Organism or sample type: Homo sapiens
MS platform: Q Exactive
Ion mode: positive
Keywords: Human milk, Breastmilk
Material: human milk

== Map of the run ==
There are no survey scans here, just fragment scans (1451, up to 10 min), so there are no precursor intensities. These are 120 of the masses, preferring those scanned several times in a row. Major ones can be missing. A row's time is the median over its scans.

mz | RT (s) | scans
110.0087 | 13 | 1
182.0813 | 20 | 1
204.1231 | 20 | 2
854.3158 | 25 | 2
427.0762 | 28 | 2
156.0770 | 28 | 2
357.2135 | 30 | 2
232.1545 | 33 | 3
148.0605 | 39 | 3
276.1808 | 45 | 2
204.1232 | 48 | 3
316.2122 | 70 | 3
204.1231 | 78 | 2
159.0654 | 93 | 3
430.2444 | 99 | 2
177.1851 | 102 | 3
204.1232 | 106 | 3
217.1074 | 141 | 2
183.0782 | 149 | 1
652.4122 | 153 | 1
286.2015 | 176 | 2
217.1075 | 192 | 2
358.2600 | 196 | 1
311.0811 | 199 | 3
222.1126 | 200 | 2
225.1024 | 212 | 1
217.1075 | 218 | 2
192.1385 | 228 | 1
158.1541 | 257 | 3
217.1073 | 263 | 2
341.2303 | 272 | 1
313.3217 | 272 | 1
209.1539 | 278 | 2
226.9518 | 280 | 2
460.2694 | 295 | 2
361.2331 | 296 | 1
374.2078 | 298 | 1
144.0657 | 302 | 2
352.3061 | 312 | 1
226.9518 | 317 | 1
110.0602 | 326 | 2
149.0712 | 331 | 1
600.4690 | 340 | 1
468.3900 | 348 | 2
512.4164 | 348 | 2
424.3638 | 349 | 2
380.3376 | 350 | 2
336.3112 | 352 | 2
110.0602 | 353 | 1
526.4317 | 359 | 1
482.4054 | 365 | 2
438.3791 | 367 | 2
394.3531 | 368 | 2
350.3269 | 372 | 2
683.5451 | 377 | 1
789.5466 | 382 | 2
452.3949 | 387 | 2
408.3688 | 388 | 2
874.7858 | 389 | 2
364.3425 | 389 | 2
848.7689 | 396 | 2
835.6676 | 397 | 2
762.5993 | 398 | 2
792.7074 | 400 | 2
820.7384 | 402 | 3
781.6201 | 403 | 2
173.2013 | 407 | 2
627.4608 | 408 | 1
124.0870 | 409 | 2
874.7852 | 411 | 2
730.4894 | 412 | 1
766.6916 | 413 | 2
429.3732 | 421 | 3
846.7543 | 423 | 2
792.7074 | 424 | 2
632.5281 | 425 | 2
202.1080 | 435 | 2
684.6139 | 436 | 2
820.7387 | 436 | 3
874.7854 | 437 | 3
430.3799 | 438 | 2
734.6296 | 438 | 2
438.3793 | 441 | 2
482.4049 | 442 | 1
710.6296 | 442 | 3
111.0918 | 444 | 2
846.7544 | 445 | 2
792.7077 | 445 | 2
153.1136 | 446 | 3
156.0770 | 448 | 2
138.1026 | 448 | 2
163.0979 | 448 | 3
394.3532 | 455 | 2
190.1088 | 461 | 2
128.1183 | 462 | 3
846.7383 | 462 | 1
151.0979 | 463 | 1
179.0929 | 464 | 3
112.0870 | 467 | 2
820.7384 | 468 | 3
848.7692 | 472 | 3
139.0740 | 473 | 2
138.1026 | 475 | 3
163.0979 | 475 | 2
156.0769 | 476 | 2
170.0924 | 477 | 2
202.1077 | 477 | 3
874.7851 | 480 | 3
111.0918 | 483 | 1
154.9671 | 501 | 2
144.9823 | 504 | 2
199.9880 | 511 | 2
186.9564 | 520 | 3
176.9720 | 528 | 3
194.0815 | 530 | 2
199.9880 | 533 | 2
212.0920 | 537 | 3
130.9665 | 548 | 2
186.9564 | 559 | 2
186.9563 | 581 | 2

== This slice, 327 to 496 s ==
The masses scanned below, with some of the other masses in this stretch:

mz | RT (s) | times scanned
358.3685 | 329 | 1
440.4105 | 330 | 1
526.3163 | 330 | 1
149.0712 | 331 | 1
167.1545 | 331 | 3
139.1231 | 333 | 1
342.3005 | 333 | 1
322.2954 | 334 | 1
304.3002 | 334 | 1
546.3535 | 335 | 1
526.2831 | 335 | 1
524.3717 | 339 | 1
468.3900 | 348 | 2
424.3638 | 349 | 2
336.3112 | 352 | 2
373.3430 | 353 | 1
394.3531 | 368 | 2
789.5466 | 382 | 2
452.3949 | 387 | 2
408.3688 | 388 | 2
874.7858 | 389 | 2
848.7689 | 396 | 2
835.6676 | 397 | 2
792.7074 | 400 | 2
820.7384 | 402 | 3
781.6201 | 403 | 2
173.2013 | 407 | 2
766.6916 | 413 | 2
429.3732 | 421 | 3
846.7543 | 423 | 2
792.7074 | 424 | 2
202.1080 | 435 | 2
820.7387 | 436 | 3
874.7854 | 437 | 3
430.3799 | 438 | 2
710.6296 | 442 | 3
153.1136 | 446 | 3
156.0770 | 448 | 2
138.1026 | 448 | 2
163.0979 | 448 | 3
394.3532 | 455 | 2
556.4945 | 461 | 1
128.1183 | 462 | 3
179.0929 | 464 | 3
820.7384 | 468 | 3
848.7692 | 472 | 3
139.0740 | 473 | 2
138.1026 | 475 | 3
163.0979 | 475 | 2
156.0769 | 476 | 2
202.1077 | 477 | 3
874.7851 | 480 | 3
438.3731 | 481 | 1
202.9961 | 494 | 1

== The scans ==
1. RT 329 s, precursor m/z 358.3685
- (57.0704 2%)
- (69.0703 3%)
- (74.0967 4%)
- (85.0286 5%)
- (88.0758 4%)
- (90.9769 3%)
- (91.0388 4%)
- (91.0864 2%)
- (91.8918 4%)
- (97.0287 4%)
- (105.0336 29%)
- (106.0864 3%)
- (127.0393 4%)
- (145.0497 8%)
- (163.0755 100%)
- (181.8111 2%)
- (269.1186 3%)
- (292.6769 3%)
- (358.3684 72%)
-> Composition C22H48NO2+; not identified further.

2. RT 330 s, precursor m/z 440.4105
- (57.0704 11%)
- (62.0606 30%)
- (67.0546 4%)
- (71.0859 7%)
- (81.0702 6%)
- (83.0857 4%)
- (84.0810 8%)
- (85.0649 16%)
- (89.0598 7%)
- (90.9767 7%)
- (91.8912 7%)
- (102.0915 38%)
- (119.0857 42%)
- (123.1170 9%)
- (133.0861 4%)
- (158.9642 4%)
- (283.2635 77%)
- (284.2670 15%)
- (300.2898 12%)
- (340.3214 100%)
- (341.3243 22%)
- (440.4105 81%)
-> Likely formula C27H53NO3 ([M+H]+, ion C27H54NO3+). Estimated probability 0.86.

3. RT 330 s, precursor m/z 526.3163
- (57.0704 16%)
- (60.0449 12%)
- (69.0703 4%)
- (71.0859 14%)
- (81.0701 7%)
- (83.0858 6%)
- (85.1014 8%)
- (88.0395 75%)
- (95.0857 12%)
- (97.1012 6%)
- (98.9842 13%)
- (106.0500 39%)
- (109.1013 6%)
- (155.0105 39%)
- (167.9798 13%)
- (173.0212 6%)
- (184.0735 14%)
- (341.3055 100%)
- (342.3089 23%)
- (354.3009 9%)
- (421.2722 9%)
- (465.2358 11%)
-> Tentatively the lipid LPS 18:0 (C24H48NO9P, [M+H]+). Estimated probability 0.68.

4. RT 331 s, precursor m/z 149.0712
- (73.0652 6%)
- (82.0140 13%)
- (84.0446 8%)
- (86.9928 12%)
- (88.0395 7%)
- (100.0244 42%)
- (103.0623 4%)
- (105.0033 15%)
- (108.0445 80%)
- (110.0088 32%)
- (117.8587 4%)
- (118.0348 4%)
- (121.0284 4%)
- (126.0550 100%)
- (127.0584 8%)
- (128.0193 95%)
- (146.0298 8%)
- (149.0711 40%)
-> Tentative composition C8H9N2O+. Much of the strong signal is not assigned to this ion.

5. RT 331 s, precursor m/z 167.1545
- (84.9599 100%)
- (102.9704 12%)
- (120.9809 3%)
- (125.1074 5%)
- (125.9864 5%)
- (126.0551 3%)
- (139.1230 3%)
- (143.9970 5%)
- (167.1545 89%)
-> Tentative composition C10H19N2+. Possibly formed in the source. Much of the strong signal is not assigned to this ion.

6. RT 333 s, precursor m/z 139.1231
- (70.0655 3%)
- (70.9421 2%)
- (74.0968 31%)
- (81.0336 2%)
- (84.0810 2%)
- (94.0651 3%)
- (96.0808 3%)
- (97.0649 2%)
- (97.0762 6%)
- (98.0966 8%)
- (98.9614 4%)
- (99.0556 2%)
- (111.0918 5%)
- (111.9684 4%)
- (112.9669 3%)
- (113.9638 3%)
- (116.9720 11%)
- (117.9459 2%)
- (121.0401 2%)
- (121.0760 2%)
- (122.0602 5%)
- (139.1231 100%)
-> Tentative composition C8H15N2+. Estimated probability 0.88.

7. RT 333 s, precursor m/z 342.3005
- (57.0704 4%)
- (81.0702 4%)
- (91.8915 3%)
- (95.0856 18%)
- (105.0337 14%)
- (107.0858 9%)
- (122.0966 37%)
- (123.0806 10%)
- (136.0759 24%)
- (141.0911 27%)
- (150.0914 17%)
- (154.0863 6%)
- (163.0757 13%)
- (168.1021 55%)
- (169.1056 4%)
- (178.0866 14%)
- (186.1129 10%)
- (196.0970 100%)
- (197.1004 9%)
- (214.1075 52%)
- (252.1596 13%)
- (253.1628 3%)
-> Composition C20H40NO3+; not identified further. A better scan would help confirm this. Estimated probability 0.90.

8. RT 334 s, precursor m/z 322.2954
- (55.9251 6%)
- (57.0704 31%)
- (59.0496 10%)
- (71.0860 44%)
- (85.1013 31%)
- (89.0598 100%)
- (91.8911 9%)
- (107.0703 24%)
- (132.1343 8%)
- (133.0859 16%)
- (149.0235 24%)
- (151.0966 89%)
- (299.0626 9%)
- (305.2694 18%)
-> [M+NH4]+ of C17H36O4; probably 2-[2-(2-undecoxyethoxy)ethoxy]ethanol, CCCCCCCCCCCOCCOCCOCCO or a near isomer. Estimated probability 0.71. Likely class: Organooxygen compounds.

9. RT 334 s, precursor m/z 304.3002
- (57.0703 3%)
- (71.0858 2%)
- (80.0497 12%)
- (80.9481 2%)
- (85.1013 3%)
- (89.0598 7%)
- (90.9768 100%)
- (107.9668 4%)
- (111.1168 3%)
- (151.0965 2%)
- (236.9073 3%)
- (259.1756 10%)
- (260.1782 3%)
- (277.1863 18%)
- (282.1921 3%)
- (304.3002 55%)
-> Composition C21H38N+; not identified further. A better scan would help confirm this. Much of the strong signal is not assigned to this ion.

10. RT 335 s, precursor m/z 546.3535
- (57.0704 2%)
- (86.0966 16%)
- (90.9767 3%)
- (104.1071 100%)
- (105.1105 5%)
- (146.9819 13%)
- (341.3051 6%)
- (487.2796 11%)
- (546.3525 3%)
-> Likely formula C26H54NO7P ([M+Na]+, ion C26H54NNaO7P+). Estimated probability 0.99. Likely class: Glycerophospholipids.

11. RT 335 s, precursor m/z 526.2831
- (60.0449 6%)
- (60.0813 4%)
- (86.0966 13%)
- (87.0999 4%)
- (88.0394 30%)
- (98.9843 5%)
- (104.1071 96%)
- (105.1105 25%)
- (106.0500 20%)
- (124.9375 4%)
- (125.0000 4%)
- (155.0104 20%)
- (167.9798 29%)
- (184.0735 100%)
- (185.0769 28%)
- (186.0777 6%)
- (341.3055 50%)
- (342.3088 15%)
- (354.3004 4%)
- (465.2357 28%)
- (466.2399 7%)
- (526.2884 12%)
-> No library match. Formula: undetermined. By mass alone: 106.0500 C3H8NO3+, 104.1071 C5H14NO+, 88.0394 C3H6NO2+, 86.0966 C5H12N+, 60.0449 C2H6NO+.

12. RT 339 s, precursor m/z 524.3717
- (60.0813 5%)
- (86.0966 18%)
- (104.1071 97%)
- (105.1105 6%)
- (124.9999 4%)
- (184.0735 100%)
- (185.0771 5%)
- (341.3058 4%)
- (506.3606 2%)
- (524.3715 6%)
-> Comes out with scan 10, and the two masses fit one molecule, C26H54NO7P, as [M+Na]+ there and [M+H]+ here. [M+H]+ of LPC 18:0, C26H54NO7P (rule-based lipid annotation).

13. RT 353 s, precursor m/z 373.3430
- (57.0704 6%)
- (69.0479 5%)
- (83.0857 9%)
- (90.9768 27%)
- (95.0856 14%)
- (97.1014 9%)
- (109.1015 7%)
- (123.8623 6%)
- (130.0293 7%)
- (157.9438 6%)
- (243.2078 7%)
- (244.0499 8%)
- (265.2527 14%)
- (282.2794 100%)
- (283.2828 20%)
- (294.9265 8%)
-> Tentative composition C21H45N2O3+. This ion alone may not settle the call. Estimated probability 0.54.

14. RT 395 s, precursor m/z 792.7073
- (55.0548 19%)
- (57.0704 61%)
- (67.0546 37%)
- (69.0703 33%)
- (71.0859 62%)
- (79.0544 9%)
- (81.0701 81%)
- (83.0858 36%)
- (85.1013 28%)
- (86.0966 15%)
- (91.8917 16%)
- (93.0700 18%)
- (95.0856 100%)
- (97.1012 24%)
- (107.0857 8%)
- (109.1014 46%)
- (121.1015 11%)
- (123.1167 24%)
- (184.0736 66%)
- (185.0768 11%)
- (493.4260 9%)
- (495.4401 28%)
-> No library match. Formula: undetermined. By mass alone: 109.1014 C8H13+, 95.0856 C7H11+, 81.0701 C6H9+, 71.0859 C5H11+, 57.0704 C4H9+.

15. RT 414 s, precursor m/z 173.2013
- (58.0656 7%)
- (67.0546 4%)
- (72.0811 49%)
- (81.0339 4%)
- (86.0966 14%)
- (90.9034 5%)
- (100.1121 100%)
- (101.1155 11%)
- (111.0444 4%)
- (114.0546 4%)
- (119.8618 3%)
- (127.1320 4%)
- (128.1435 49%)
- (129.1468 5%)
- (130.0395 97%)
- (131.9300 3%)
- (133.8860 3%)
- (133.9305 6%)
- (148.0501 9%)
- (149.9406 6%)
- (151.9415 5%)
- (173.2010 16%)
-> Likely formula C10H24N2 ([M+H]+, ion C10H25N2+). Estimated probability 0.96. Likely class: Organonitrogen compounds.

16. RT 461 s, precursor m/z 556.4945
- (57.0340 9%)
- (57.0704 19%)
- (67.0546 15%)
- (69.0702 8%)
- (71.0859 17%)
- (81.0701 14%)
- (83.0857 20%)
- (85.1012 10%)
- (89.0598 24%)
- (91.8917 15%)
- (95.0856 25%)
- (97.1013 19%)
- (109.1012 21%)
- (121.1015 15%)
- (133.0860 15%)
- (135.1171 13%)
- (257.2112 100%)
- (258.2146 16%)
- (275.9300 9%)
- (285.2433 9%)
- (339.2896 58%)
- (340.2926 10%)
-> Likely formula C33H62O5 ([M+NH4]+, ion C33H66NO5+). Estimated probability 0.97. Likely class: Glycerolipids.

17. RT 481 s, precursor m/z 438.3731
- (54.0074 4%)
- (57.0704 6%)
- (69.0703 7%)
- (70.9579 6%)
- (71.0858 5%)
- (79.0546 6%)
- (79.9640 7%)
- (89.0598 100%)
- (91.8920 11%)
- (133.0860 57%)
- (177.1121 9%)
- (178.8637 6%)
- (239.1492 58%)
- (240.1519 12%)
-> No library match. Formula: undetermined. By mass alone: 133.0860 C6H13O3+, 89.0598 C4H9O2+, 79.0546 C6H7+, 71.0858 C5H11+, 69.0703 C5H9+.

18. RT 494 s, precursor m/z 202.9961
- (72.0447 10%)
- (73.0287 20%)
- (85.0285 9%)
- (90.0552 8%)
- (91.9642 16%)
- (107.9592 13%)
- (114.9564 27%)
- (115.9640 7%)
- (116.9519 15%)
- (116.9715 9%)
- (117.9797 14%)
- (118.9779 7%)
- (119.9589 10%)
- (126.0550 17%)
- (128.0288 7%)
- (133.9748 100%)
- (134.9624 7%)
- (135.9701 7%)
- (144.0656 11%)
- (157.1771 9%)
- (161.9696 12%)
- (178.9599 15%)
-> Reads as inorganic or metal-containing ion. Estimated probability 0.80.

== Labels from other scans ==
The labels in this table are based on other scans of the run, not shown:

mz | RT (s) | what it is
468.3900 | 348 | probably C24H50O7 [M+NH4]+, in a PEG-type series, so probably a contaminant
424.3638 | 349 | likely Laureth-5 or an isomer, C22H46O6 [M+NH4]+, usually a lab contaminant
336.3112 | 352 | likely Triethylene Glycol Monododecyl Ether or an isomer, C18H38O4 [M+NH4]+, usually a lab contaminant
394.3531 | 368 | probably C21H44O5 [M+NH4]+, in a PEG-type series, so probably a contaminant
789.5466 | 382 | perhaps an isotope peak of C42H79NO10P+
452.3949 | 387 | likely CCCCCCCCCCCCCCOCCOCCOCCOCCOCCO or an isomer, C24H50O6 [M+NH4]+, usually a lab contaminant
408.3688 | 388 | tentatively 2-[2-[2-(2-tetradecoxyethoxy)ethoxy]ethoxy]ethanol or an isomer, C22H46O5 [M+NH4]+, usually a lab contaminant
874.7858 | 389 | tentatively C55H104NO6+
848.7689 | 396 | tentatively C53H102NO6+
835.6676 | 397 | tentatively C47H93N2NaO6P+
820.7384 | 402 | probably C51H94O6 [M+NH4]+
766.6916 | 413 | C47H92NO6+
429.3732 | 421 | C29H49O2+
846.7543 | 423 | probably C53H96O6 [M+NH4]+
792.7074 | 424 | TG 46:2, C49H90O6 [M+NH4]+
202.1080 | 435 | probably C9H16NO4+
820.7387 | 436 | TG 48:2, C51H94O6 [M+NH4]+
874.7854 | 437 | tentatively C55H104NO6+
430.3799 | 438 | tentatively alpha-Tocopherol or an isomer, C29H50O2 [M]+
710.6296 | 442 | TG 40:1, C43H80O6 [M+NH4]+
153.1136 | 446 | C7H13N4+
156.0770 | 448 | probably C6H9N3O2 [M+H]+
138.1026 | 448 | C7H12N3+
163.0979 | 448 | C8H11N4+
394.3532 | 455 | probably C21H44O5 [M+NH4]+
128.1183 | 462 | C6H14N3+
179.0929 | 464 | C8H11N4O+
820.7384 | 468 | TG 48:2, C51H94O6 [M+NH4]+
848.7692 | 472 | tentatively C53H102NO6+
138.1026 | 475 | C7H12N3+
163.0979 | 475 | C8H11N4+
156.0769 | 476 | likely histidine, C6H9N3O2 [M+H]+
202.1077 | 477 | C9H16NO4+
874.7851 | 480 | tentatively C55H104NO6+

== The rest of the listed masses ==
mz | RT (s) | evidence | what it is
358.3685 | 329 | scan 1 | probably C22H48NO2+
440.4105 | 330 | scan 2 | probably C27H53NO3 [M+H]+
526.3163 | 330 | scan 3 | tentatively LPS 18:0, C24H48NO9P [M+H]+
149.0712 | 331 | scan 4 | tentatively C8H9N2O+ (the spectrum may be mixed)
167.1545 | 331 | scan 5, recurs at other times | tentatively C10H19N2+ (the spectrum may be mixed) (perhaps background, or a peak's tail)
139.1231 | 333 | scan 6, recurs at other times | tentatively C8H15N2+ (perhaps background, or a peak's tail)
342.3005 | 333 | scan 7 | probably C20H40NO3+
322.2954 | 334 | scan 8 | likely 2-[2-(2-undecoxyethoxy)ethoxy]ethanol or an isomer, C17H36O4 [M+NH4]+, usually a lab contaminant
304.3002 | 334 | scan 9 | probably C21H38N+ (the spectrum may be mixed)
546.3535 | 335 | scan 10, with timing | probably [M+Na]+ of the molecule that gives 524.3717 (LPC 18:0)
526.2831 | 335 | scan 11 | unknown
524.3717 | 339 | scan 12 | LPC 18:0, C26H54NO7P [M+H]+
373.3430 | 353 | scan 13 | tentatively C21H45N2O3+
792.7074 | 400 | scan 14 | unknown
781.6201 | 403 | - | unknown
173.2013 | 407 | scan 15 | probably C10H24N2 [M+H]+
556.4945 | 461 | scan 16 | probably C33H62O5 [M+NH4]+
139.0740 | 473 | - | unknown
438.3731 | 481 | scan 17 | unknown
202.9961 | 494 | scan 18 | probably an inorganic or metal-containing ion

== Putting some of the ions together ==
- At 339 s, 2 masses probably come from one molecule, LPC 18:0 (C26H54NO7P): 524.3717 [M+H]+ and 546.3535 [M+Na]+.